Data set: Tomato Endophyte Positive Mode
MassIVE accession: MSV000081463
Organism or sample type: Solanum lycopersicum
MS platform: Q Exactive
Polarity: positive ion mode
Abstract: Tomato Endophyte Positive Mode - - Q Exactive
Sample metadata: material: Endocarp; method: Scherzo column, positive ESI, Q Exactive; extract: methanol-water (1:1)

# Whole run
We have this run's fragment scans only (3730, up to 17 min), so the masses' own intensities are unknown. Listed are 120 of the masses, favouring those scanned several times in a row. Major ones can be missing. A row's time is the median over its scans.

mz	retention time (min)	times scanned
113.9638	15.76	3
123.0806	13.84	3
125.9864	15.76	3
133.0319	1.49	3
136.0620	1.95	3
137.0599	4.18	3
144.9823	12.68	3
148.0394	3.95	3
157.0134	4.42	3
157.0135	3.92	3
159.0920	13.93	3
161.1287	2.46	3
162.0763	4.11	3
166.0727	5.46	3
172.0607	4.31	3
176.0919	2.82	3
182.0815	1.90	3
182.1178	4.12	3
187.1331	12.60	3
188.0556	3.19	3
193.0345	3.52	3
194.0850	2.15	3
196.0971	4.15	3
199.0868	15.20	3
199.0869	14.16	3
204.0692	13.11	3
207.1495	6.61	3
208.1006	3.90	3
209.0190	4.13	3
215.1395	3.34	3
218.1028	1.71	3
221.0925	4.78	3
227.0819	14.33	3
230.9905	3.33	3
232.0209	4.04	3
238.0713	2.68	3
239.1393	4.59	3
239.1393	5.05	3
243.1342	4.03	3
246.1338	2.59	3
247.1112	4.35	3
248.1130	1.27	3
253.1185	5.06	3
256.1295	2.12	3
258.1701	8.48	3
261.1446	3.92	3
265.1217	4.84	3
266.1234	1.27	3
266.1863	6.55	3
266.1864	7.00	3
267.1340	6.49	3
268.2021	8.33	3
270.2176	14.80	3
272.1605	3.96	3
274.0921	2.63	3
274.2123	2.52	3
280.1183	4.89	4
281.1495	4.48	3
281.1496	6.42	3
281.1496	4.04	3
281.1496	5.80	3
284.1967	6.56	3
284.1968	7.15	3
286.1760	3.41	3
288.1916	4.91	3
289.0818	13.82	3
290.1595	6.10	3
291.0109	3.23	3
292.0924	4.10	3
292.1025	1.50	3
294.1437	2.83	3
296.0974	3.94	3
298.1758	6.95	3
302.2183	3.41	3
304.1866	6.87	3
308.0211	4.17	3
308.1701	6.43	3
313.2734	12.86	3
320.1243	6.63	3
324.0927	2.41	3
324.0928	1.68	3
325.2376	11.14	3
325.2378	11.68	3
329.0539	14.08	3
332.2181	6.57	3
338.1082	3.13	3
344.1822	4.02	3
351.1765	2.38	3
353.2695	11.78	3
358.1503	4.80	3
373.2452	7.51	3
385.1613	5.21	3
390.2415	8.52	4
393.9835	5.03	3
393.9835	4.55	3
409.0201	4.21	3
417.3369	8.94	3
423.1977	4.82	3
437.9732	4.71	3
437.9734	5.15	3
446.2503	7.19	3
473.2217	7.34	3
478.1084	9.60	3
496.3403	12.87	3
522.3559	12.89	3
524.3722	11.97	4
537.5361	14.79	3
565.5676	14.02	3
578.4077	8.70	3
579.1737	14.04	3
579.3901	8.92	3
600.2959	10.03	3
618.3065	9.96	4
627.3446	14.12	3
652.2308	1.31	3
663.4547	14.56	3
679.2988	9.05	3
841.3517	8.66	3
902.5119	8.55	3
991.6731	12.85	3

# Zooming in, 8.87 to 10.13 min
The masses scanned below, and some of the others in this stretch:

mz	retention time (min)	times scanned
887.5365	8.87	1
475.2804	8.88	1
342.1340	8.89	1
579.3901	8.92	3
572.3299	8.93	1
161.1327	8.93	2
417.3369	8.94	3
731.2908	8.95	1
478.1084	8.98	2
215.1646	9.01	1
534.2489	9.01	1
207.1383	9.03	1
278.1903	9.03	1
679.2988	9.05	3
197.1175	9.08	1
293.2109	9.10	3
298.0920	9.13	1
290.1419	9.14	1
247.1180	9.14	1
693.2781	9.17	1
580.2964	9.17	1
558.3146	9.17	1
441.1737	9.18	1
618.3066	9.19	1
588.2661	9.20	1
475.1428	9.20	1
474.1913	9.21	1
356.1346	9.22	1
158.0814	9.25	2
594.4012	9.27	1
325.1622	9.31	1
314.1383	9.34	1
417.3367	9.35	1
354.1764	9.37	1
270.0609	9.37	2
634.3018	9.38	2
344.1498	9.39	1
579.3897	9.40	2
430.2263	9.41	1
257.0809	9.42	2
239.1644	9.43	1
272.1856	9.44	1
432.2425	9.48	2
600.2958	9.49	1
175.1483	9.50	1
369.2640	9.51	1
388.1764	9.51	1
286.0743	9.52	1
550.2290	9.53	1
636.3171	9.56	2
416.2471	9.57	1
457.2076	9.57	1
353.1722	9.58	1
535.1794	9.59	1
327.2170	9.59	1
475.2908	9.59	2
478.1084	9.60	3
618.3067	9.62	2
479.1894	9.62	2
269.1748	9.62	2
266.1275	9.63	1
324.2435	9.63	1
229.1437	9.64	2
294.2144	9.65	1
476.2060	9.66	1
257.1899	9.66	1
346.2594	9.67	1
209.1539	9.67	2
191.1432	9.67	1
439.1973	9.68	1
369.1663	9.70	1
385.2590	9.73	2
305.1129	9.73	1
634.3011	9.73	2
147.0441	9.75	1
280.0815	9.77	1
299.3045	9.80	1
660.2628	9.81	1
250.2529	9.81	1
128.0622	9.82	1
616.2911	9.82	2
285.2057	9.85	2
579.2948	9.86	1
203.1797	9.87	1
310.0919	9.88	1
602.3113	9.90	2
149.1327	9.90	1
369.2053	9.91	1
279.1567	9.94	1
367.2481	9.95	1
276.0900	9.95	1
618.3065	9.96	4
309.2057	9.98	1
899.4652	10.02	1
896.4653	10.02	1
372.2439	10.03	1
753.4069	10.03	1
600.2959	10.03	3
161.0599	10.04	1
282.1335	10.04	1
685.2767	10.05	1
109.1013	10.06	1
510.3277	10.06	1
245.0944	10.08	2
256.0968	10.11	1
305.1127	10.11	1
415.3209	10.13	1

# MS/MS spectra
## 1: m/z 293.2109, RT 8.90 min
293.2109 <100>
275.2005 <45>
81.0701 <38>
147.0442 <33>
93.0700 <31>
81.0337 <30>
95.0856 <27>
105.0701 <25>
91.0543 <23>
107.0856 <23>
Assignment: Mass differences fit H2O to 275.2005. Low-mass fragments fit 107.0856 C8H11+, 105.0701 C8H9+, 95.0856 C7H11+, 93.0700 C7H9+, 91.0543 C7H7+, 81.0701 C6H9+, 81.0337 C5H5O+. No formula scored well. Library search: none.

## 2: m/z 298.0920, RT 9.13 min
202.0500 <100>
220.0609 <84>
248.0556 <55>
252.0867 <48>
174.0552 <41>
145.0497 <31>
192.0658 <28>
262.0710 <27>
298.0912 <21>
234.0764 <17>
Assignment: C13H16NO7+; most likely C13H15NO7 as [M+H]+. No structure assigned. Class: Carboxylic acids and derivatives.
Peak assignments:
- 298.0912 precursor
- 262.0710 C13H12NO5+
- 252.0867 C12H14NO5+
- 248.0556 C12H10NO5+
- 234.0764 C12H12NO4+
- 220.0609 C11H10NO4+
- 202.0500 C11H8NO3+
- 192.0658 C10H10NO3+
- 174.0552 C10H8NO2+
- 145.0497 C6H9O4+

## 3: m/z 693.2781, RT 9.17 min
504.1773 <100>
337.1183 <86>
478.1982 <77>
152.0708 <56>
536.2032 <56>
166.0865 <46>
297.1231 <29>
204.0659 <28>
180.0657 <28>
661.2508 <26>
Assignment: C35H41N4O11+; most likely C35H40N4O11 as [M+H]+. No structure assigned.
Peak assignments:
- 661.2508 C34H37N4O10+
- 536.2032 C28H30N3O8+
- 504.1773 C27H26N3O7+
- 478.1982 C26H28N3O6+
- 337.1183 C19H17N2O4+
- 297.1231 C17H17N2O3+
- 204.0659 C11H10NO3+
- 180.0657 C9H10NO3+
- 166.0865 C9H12NO2+
- 152.0708 C8H10NO2+

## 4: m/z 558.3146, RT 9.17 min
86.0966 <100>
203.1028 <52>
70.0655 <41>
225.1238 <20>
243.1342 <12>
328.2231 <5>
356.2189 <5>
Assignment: C25H44N5O9+; most likely C25H43N5O9 as [M+H]+. No structure assigned.
Peak assignments:
- 356.2189 C17H30N3O5+
- 328.2231 C16H30N3O4+
- 243.1342 C11H19N2O4+
- 225.1238 C11H17N2O3+
- 203.1028 C8H15N2O4+
- 86.0966 C5H12N+
- 70.0655 C4H8N+

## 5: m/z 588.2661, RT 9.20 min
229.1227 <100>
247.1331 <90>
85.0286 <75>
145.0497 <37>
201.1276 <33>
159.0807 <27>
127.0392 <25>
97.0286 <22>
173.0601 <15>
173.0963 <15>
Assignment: C27H42NO13+; most likely C27H38O13 as [M+NH4]+. No structure assigned.
Peak assignments:
- 247.1331 C15H19O3+
- 229.1227 C15H17O2+
- 201.1276 C14H17O+
- 173.0963 C12H13O+
- 173.0601 C11H9O2+
- 159.0807 C11H11O+
- 145.0497 C6H9O4+
- 127.0392 C6H7O3+
- 97.0286 C5H5O2+
- 85.0286 C4H5O2+

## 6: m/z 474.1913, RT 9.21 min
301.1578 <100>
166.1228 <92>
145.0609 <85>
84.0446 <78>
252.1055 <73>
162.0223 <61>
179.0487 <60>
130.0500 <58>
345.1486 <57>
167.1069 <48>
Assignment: Mass differences fit C5H7NO3 to 345.1486. Low-mass fragments fit 166.1228 C10H16NO+, 145.0609 C5H9N2O3+, 130.0500 C5H8NO3+, 84.0446 C4H6NO+. Ranked ion formulas (unconfirmed): C20H32N3O8S+ 0.38. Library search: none.

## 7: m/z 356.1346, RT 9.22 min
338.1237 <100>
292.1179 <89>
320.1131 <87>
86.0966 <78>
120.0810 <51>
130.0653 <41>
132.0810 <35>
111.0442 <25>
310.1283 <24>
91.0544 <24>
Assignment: C16H22NO8+; most likely C16H21NO8 as [M+H]+. No structure assigned.
Possible structures for C16H21NO8 [M+H]+ (probability):
- COC1C(C(=O)NC(Cc2ccccc2)C(=O)O)OC(O)C(O)C1O (in silico), p=0.10
- COC1C(O)OC(C(=O)NC(Cc2ccccc2)C(=O)O)C(O)C1O (in silico), p=0.03
- not listed, p=0.87
Peak assignments:
- 338.1237 C16H20NO7+
- 320.1131 C16H18NO6+
- 310.1283 C15H20NO6+
- 292.1179 C15H18NO5+
- 132.0810 C9H10N+
- 130.0653 C9H8N+
- 120.0810 C8H10N+
- 111.0442 C6H7O2+
- 91.0544 C7H7+
- 86.0966 C5H12N+

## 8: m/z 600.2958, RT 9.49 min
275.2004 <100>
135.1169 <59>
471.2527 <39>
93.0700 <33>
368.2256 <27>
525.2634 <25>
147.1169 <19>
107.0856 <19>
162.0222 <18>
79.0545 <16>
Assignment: Ion formula probably C28H46N3O9S+. Another ion of the same compound would help confirm this.
Peak assignments:
- 525.2634 C26H41N2O7S+
- 471.2527 C23H39N2O6S+
- 368.2256 C20H34NO3S+
- 275.2004 C18H27O2+
- 162.0222 C5H8NO3S+
- 147.1169 C11H15+
- 135.1169 C10H15+
- 107.0856 C8H11+
- 93.0700 C7H9+
- 79.0545 C6H7+

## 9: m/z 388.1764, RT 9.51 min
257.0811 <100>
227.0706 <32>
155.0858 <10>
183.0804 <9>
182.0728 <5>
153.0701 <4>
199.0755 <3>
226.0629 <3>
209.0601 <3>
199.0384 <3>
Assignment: The ion is C21H26NO6+.
Peak assignments:
- 257.0811 C15H13O4+
- 227.0706 C14H11O3+
- 183.0804 C13H11O+
- 155.0858 C12H11+
- 153.0701 C12H9+

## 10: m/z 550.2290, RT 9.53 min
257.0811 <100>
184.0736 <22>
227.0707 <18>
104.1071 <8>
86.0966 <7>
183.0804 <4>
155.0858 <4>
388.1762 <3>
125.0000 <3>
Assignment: Ranked ion formulas (unconfirmed): C27H36NO11+ 0.81. Assuming C27H36NO11+: assigned product ions: 257.0811 C15H13O4+, 227.0707 C14H11O3+, 183.0804 C13H11O+. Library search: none.

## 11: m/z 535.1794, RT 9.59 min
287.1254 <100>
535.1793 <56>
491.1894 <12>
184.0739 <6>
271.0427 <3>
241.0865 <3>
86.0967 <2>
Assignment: C24H32NaO12+; most likely C24H32O12 as [M+Na]+. No structure assigned.
Peak assignments:
- 535.1793 precursor
- 491.1894 C23H32NaO10+
- 287.1254 C15H20NaO4+

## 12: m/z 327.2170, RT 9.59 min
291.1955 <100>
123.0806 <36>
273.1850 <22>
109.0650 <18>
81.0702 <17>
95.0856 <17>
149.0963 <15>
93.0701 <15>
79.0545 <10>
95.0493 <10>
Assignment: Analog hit: FA 18:2;O3 | [M+H-H2O]+ | delta +15.9949 | +O. Ion formula C18H31O5+. The scaffold is a hypothesis.
Peak assignments:
- 291.1955 C18H27O3+
- 273.1850 C18H25O2+
- 149.0963 C10H13O+
- 123.0806 C8H11O+
- 109.0650 C7H9O+
- 95.0856 C7H11+
- 95.0493 C6H7O+
- 93.0701 C7H9+
- 81.0702 C6H9+
- 79.0545 C6H7+

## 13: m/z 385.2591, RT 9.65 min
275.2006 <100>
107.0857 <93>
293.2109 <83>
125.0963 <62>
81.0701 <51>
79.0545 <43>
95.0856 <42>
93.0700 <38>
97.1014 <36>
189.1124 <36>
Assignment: Ion formula probably C21H37O6+.
Peak assignments:
- 293.2109 C18H29O3+
- 275.2006 C18H27O2+
- 189.1124 C9H17O4+
- 125.0963 C8H13O+
- 107.0857 C8H11+
- 97.1014 C7H13+
- 95.0856 C7H11+
- 93.0700 C7H9+
- 81.0701 C6H9+
- 79.0545 C6H7+

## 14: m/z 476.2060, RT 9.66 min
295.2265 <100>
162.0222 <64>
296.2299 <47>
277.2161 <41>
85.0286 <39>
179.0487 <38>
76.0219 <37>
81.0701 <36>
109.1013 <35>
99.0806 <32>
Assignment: Ion formula probably C20H34N3O8S+. A better scan would help confirm this.
Possible structures for C20H33N3O8S [M+H]+ (probability):
- CCCCCCC1OC(=O)CC1SCC(NC(=O)CCC(N)C(=O)O)C(=O)NCC(=O)O (in silico), p=0.07
- CCCCCC=CC(CC(=O)O)SCC(NC(=O)CCC(N)C(=O)O)C(=O)NCC(=O)O (in silico), p=0.03
- not listed, p=0.90
Peak assignments:
- 295.2265 C18H31O3+
- 277.2161 C18H29O2+
- 162.0222 C5H8NO3S+
- 109.1013 C8H13+
- 99.0806 C6H11O+
- 85.0286 C4H5O2+
- 81.0701 C6H9+
- 76.0219 C2H6NS+

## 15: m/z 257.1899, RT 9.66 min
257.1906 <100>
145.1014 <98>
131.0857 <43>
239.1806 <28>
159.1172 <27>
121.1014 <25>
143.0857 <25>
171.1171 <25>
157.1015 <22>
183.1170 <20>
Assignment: The ion is C18H25O+.
Peak assignments:
- 257.1906 precursor
- 239.1806 C18H23+
- 183.1170 C14H15+
- 171.1171 C13H15+
- 159.1172 C12H15+
- 157.1015 C12H13+
- 145.1014 C11H13+
- 143.0857 C11H11+
- 131.0857 C10H11+
- 121.1014 C9H13+

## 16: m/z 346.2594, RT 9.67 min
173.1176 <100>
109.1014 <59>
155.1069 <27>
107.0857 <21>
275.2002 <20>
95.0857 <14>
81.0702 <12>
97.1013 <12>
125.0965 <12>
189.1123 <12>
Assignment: C18H36NO5+; most likely C18H32O5 as [M+NH4]+. No structure assigned. Class: Fatty Acyls.
Peak assignments:
- 275.2002 C18H27O2+
- 189.1123 C9H17O4+
- 173.1176 C9H17O3+
- 155.1069 C9H15O2+
- 125.0965 C8H13O+
- 109.1014 C8H13+
- 107.0857 C8H11+
- 97.1013 C7H13+
- 95.0857 C7H11+
- 81.0702 C6H9+

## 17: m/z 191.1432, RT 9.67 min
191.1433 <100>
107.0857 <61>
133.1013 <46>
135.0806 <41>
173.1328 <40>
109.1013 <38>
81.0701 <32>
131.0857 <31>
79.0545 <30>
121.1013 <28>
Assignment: The ion is C13H19O+.
Peak assignments:
- 191.1433 precursor
- 173.1328 C13H17+
- 135.0806 C9H11O+
- 133.1013 C10H13+
- 131.0857 C10H11+
- 121.1013 C9H13+
- 109.1013 C8H13+
- 107.0857 C8H11+
- 81.0701 C6H9+
- 79.0545 C6H7+

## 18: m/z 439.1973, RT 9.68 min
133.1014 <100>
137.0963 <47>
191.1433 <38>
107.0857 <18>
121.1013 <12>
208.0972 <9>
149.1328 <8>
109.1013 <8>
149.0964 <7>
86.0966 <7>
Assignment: The ion is C22H31O9+.
Peak assignments:
- 191.1433 C13H19O+
- 149.1328 C11H17+
- 149.0964 C10H13O+
- 137.0963 C9H13O+
- 133.1014 C10H13+
- 121.1013 C9H13+
- 109.1013 C8H13+
- 107.0857 C8H11+

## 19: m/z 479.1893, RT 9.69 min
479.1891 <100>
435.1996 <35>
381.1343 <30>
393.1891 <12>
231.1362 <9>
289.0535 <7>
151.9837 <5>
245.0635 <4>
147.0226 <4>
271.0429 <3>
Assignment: C22H32NaO10+; most likely C22H32O10 as [M+Na]+. No structure assigned.
Possible structures for C22H32O10 [M+Na]+ (probability):
- CC1=CC(=O)CC(C)(C)C1C=CC(C)OC1OC(COC(=O)CC(=O)O)C(O)C(O)C1O (in silico), p=0.12
- CC(=O)C=CC1=C(C)CC(OC2OC(COC(=O)CC(=O)O)C(O)C(O)C2O)CC1(C)C (in silico), p=0.03
- not listed, p=0.85
Peak assignments:
- 479.1891 precursor
- 435.1996 C21H32NaO8+
- 393.1891 C19H30NaO7+
- 289.0535 C9H14NaO9+
- 271.0429 C9H12NaO8+
- 245.0635 C8H14NaO7+
- 231.1362 C13H20NaO2+

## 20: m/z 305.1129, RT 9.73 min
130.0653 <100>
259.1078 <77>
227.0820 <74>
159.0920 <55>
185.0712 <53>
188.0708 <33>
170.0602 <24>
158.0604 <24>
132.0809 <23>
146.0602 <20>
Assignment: C15H17N2O5+; most likely C15H16N2O5 as [M+H]+. No structure assigned.
Possible structures for C15H16N2O5 [M+H]+ (probability):
- COC(=O)CC(=O)NC(Cc1c[nH]c2ccccc12)C(=O)O (in silico), p=0.17
- not listed, p=0.83
Peak assignments:
- 259.1078 C14H15N2O3+
- 227.0820 C13H11N2O2+
- 188.0708 C11H10NO2+
- 185.0712 C11H9N2O+
- 170.0602 C11H8NO+
- 159.0920 C10H11N2+
- 158.0604 C10H8NO+
- 146.0602 C9H8NO+
- 132.0809 C9H10N+
- 130.0653 C9H8N+

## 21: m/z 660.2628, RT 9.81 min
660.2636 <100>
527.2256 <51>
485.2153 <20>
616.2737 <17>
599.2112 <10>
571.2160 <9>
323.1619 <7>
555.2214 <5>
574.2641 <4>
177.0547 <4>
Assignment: Mass differences fit CO2 to 616.2737. Ranked ion formulas (unconfirmed): C31H43NNaO13+ 0.42. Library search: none.

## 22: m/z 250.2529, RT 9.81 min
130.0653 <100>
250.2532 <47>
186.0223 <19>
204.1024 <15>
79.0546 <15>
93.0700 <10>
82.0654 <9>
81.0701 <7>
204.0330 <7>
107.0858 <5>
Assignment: Ion formula probably C17H32N+. Possibly formed in the source.

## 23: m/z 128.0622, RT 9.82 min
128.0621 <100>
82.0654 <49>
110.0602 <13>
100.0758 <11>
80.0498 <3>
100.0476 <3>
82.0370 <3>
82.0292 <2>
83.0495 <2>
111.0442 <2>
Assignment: No formula scored well. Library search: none.

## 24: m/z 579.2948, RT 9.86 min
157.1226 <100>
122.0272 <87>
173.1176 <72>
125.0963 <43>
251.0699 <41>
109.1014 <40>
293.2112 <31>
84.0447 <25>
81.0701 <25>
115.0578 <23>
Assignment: Low-mass fragments fit 173.1176 C9H17O3+, 157.1226 C9H17O2+, 125.0963 C8H13O+, 109.1014 C8H13+, 84.0447 C4H6NO+, 81.0701 C6H9+. No formula scored well. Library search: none.

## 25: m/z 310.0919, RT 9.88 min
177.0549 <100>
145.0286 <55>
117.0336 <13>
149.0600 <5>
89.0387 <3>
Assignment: The ion is C14H16NO7+.
Peak assignments:
- 177.0549 C10H9O3+
- 149.0600 C9H9O2+
- 145.0286 C9H5O2+
- 117.0336 C8H5O+

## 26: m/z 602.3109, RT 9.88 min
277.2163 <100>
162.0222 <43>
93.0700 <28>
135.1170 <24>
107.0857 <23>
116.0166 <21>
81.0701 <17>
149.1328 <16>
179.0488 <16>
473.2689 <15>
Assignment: C28H48N3O9S+; most likely C28H47N3O9S as [M+H]+. No structure assigned.
Peak assignments:
- 473.2689 C23H41N2O6S+
- 277.2163 C18H29O2+
- 162.0222 C5H8NO3S+
- 149.1328 C11H17+
- 135.1170 C10H15+
- 116.0166 C4H6NOS+
- 107.0857 C8H11+
- 93.0700 C7H9+
- 81.0701 C6H9+

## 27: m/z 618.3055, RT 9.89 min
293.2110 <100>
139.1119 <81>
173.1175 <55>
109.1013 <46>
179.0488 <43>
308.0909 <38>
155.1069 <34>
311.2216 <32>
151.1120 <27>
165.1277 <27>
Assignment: C28H48N3O10S+; most likely C28H47N3O10S as [M+H]+. No structure assigned. Class: Carboxylic acids and derivatives.
Peak assignments:
- 311.2216 C18H31O4+
- 293.2110 C18H29O3+
- 173.1175 C9H17O3+
- 165.1277 C11H17O+
- 155.1069 C9H15O2+
- 151.1120 C10H15O+
- 139.1119 C9H15O+
- 109.1013 C8H13+

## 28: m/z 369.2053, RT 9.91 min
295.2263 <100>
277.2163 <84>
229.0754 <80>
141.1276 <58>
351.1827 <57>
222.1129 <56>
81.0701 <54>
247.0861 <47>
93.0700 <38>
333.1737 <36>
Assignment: Low-mass fragments fit 141.1276 C9H17O+, 93.0700 C7H9+, 81.0701 C6H9+. No formula scored well. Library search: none.

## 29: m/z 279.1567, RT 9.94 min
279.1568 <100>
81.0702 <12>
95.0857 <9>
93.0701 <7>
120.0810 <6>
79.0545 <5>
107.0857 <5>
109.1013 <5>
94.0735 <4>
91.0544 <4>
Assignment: Low-mass fragments fit 120.0810 C8H10N+, 109.1013 C8H13+, 107.0857 C8H11+, 95.0857 C7H11+, 93.0701 C7H9+, 81.0702 C6H9+, 79.0545 C6H7+. No formula scored well. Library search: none.

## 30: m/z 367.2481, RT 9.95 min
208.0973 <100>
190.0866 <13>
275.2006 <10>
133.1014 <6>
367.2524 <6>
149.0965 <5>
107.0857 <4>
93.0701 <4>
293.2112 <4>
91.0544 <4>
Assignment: The ion is C21H35O5+. A better scan would help confirm this. Much of the strong signal is not assigned to this ion.

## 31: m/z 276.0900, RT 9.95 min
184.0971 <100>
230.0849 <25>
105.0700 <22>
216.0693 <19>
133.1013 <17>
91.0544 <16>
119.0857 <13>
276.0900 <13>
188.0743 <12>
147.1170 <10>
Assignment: Ion formula probably C11H18NO5S+.
Peak assignments:
- 276.0900 precursor
- 230.0849 C10H16NO3S+
- 216.0693 C9H14NO3S+
- 188.0743 C8H14NO2S+
- 184.0971 C9H14NO3+
- 147.1170 C11H15+
- 133.1013 C10H13+
- 119.0857 C9H11+
- 105.0700 C8H9+
- 91.0544 C7H7+

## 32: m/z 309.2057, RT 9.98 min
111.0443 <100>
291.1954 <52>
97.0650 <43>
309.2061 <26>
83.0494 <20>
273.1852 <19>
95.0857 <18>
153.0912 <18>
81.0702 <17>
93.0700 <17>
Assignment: A weak lead: FA 18:4;O2, C18H28O4, [M+H]+.
Peak assignments:
- 309.2061 precursor
- 291.1954 C18H27O3+
- 273.1852 C18H25O2+
- 153.0912 C9H13O2+
- 111.0443 C6H7O2+
- 97.0650 C6H9O+
- 95.0857 C7H11+
- 93.0700 C7H9+
- 83.0494 C5H7O+
- 81.0702 C6H9+

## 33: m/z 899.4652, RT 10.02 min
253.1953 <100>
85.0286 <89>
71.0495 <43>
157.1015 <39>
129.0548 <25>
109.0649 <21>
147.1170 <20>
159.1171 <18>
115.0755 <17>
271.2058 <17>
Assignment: C45H71O18+; most likely C45H70O18 as [M+H]+. No structure assigned. Class: Steroids and steroid derivatives.
Peak assignments:
- 271.2058 C19H27O+
- 253.1953 C19H25+
- 159.1171 C12H15+
- 157.1015 C12H13+
- 147.1170 C11H15+
- 129.0548 C6H9O3+
- 115.0755 C6H11O2+
- 109.0649 C7H9O+
- 85.0286 C4H5O2+
- 71.0495 C4H7O+

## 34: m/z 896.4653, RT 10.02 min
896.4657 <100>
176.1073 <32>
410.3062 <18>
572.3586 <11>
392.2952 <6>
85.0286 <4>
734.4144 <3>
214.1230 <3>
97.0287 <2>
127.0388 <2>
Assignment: Mass differences fit C12H20O10 to 572.3586. Low-mass fragments fit 97.0287 C5H5O2+, 85.0286 C4H5O2+. No formula scored well. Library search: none.

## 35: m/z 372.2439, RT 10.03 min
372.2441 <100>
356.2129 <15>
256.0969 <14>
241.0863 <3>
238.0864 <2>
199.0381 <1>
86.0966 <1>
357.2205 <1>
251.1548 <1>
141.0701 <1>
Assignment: The ion is C25H30N3+.

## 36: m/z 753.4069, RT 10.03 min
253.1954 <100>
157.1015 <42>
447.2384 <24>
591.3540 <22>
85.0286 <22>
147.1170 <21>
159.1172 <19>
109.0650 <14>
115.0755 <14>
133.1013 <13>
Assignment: C39H61O14+; most likely C39H60O14 as [M+H]+. No structure assigned.
Peak assignments:
- 591.3540 C33H51O9+
- 447.2384 C25H35O7+
- 253.1954 C19H25+
- 159.1172 C12H15+
- 157.1015 C12H13+
- 147.1170 C11H15+
- 133.1013 C10H13+
- 115.0755 C6H11O2+
- 109.0650 C7H9O+
- 85.0286 C4H5O2+

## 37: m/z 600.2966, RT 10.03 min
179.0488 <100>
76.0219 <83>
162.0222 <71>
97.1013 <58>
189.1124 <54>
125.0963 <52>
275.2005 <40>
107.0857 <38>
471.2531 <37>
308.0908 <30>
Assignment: Comes out with scan 27, and the two masses fit one molecule, C28H47N3O10S, as [M+H]+ there and [M+H-H2O]+ here. So this ion is probably C28H46N3O9S+.
Possible structures for C28H45N3O9S [M+H]+ (probability):
- CCC=CCC=CC(CC(=O)CCCCCCCC(=O)O)SCC(NC(=O)CCC(N)C(=O)O)C(=O)NCC(=O)O (in silico), p=0.13
- not listed, p=0.87
Peak assignments:
- 471.2531 C23H39N2O6S+
- 308.0908 C10H18N3O6S+
- 275.2005 C18H27O2+
- 189.1124 C9H17O4+
- 162.0222 C5H8NO3S+
- 125.0963 C8H13O+
- 107.0857 C8H11+
- 97.1013 C7H13+
- 76.0219 C2H6NS+

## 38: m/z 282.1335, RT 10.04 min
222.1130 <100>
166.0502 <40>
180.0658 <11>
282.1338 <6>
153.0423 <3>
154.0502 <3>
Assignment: Ion formula probably C14H20NO5+. Class: Carboxylic acids and derivatives.
Peak assignments:
- 282.1338 precursor
- 222.1130 C12H16NO3+
- 180.0658 C9H10NO3+
- 166.0502 C8H8NO3+

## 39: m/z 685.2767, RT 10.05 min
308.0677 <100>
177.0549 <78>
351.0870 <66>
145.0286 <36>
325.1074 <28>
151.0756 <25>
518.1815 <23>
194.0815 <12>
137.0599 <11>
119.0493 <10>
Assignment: Ranked ion formulas (unconfirmed): C38H41N2O10+ 0.17. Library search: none.

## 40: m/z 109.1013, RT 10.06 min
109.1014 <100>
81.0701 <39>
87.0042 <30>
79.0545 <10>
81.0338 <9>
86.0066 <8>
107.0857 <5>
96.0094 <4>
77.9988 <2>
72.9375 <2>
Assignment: The ion is C8H13+.

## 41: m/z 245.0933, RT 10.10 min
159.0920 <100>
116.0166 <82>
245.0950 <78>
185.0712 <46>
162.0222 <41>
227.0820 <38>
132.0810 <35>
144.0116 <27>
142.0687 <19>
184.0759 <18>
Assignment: Mass differences fit H2O to 227.0820, C2H4O2 to 185.0712, C3H2O3 to 159.0920. Low-mass fragments fit 159.0920 C10H11N2+, 132.0810 C9H10N+. No formula scored well. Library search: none.

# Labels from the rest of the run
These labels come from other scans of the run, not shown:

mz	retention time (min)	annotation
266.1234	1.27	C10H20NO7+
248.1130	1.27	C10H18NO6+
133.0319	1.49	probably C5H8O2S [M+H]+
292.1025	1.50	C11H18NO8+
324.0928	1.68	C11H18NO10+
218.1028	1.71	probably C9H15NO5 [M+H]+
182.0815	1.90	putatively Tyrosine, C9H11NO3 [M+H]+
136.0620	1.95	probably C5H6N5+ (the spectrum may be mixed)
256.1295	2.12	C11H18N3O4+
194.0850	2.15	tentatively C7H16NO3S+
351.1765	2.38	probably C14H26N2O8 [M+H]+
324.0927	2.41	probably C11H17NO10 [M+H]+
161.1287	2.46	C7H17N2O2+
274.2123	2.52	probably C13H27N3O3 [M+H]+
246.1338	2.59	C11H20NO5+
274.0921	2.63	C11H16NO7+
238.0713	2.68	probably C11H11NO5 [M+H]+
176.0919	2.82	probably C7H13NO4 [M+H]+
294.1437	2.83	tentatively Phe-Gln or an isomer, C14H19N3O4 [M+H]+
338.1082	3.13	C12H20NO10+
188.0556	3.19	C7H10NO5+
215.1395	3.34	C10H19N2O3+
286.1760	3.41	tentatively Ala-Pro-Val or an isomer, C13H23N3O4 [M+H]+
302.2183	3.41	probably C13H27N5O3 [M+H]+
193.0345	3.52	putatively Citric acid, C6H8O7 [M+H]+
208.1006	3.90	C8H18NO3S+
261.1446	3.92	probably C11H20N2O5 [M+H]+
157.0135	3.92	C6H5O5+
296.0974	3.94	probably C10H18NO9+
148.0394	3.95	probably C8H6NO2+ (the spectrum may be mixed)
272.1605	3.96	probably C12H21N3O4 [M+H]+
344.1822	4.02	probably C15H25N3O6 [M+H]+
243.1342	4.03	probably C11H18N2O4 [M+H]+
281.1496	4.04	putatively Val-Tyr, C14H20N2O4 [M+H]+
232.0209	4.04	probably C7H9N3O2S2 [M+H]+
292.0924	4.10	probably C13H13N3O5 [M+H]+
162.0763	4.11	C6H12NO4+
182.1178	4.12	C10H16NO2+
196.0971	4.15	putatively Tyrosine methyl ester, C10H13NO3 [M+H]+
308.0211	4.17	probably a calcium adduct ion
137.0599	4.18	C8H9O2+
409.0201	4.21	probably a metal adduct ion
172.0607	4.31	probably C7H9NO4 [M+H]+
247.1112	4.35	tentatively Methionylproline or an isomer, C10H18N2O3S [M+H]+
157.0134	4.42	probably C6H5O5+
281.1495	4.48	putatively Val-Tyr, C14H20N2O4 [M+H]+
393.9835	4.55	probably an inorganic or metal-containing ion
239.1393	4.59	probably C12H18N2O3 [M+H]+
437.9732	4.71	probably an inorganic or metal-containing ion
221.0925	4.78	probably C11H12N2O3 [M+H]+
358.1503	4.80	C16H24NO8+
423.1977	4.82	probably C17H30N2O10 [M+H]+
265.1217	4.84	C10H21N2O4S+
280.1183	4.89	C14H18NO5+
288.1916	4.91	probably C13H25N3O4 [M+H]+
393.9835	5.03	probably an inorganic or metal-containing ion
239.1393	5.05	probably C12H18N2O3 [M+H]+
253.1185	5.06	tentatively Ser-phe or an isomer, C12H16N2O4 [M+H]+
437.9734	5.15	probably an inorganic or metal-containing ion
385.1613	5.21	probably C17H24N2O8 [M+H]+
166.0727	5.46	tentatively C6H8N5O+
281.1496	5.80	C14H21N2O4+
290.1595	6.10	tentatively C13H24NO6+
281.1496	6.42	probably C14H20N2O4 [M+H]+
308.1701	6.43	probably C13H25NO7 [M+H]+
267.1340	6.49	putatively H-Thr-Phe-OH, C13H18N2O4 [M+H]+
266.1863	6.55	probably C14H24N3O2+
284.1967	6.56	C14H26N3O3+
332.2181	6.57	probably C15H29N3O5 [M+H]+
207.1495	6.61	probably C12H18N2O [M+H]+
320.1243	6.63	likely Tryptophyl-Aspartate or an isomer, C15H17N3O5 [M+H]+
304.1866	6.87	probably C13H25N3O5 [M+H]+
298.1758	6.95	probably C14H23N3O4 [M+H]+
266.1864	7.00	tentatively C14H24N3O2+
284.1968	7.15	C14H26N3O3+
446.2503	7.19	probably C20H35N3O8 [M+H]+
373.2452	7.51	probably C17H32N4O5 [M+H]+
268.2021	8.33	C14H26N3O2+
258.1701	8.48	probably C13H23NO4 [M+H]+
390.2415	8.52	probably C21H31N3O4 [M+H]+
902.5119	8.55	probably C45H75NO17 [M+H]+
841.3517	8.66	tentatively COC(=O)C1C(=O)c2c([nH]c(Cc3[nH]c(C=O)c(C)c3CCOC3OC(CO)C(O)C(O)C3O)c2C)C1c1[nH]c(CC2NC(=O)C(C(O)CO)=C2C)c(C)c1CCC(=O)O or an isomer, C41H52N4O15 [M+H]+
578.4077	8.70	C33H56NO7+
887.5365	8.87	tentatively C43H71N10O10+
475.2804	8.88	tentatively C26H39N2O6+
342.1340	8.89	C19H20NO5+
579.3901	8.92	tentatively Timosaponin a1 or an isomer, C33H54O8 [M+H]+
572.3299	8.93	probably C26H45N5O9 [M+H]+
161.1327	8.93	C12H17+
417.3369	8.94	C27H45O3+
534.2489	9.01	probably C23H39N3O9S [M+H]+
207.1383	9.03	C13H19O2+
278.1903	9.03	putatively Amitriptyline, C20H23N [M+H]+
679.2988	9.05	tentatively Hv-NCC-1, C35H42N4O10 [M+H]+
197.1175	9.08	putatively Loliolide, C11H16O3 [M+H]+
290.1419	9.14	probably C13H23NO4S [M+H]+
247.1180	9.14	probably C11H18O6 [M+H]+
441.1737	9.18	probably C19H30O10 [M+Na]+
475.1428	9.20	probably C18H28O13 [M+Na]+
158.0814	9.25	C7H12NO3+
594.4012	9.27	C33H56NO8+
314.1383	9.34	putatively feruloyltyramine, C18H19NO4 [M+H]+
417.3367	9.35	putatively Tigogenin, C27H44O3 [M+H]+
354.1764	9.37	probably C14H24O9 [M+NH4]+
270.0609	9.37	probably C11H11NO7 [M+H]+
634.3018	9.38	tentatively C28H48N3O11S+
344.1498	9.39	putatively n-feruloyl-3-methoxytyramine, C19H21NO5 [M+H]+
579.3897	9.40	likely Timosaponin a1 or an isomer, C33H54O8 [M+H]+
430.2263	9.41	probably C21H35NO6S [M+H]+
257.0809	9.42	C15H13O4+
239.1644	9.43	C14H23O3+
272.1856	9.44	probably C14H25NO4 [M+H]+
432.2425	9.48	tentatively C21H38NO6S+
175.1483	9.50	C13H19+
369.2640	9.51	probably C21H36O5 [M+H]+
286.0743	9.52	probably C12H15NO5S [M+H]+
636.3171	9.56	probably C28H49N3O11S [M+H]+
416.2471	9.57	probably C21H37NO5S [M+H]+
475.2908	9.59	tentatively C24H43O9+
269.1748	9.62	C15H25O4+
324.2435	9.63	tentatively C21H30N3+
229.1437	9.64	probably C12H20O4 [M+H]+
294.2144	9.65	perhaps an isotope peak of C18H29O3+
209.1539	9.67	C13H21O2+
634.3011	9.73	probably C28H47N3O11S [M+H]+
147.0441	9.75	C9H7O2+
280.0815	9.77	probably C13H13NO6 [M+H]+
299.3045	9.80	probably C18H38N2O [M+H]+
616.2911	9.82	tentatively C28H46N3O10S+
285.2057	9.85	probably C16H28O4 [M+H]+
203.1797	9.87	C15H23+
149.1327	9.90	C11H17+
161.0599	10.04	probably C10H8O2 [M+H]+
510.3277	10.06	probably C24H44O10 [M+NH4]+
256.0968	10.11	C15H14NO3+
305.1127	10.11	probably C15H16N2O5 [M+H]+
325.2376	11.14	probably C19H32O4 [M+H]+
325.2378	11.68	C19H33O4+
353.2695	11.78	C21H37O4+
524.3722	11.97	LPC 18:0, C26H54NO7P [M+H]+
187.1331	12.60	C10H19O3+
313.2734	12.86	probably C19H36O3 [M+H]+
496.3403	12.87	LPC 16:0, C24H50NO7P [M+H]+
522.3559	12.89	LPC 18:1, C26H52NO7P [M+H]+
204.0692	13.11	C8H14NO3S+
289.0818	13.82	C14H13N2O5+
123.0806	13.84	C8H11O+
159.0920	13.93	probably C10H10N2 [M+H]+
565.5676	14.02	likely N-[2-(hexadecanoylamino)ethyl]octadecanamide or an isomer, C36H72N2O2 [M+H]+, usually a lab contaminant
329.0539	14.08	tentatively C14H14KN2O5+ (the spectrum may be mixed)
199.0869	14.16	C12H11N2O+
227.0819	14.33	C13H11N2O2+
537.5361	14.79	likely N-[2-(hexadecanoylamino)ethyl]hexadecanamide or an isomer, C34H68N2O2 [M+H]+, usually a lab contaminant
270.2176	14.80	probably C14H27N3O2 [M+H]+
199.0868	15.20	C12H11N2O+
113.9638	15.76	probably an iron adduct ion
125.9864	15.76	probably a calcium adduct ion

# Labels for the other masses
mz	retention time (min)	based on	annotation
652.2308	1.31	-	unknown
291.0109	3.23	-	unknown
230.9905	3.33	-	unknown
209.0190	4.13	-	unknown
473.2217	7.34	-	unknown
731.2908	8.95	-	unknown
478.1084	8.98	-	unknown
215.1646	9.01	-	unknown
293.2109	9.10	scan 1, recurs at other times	unknown (perhaps background, or a peak's tail)
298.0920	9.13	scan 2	probably C13H15NO7 [M+H]+
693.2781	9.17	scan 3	probably C35H40N4O11 [M+H]+
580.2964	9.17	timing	probably [M+Na]+ of the molecule that gives 558.3146 (C25H43N5O9)
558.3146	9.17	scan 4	probably C25H43N5O9 [M+H]+
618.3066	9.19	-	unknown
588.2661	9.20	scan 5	probably C27H38O13 [M+NH4]+
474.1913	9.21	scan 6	unknown
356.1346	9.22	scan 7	probably C16H21NO8 [M+H]+
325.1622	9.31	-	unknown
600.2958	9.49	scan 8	tentatively C28H46N3O9S+
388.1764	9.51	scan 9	C21H26NO6+
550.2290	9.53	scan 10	unknown
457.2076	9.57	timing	probably [M+H]+ of the molecule that gives 479.1894 (C22H32O10)
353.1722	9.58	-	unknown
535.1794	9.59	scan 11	probably C24H32O12 [M+Na]+
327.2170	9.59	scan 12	C18H31O5+
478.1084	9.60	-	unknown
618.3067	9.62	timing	probably [M+H-H2O]+ of the molecule that gives 636.3171 (C28H49N3O11S)
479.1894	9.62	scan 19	probably C22H32O10 [M+Na]+
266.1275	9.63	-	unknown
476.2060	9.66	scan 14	tentatively C20H34N3O8S+
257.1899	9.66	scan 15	C18H25O+
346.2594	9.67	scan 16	probably C18H32O5 [M+NH4]+
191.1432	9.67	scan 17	C13H19O+
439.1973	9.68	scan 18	C22H31O9+
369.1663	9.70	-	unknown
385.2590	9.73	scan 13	tentatively C21H37O6+
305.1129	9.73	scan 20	probably C15H16N2O5 [M+H]+
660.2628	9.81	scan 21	unknown
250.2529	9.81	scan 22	tentatively C17H32N+
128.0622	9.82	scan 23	unknown
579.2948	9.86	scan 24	unknown
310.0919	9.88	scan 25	C14H16NO7+
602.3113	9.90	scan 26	probably C28H47N3O9S [M+H]+
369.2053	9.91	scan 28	unknown
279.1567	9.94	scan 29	unknown
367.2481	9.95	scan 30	probably C21H35O5+ (the spectrum may be mixed)
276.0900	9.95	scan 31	tentatively C11H18NO5S+
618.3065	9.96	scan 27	probably C28H47N3O10S [M+H]+
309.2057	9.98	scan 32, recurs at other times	tentatively FA 18:4;O2, C18H28O4 [M+H]+ (perhaps background, or a peak's tail)
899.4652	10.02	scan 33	probably C45H70O18 [M+H]+
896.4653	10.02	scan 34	unknown
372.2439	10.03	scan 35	probably C25H30N3+
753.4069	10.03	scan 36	probably C39H60O14 [M+H]+
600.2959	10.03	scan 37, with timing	probably [M+H-H2O]+ of the molecule that gives 618.3065 (C28H47N3O10S)
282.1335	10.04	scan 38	tentatively C14H20NO5+
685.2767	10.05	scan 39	unknown
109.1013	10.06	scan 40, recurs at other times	probably C8H13+ (perhaps background, or a peak's tail)
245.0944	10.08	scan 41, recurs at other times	unknown (perhaps background, or a peak's tail)
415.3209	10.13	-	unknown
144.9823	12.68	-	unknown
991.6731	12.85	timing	probably [2M+H]+ of the molecule that gives 496.3403 (LPC 16:0)
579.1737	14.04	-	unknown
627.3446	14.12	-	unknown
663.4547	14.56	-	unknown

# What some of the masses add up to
- At 9.17 min, 2 masses probably come from one molecule, C25H43N5O9: 558.3146 [M+H]+ and 580.2964 [M+Na]+.
- At 9.56 min, 2 masses probably come from one molecule, C28H49N3O11S: 636.3171 [M+H]+ and 618.3067 [M+H-H2O]+.
- At 9.62 min, 2 masses probably come from one molecule, C22H32O10: 479.1894 [M+Na]+ and 457.2076 [M+H]+.
- At 9.96 min, 2 masses probably come from one molecule, C28H47N3O10S: 618.3065 [M+H]+ and 600.2959 [M+H-H2O]+.
- At 12.87 min, 2 masses probably come from one molecule, LPC 16:0 (C24H50NO7P): 496.3403 [M+H]+ and 991.6731 [2M+H]+.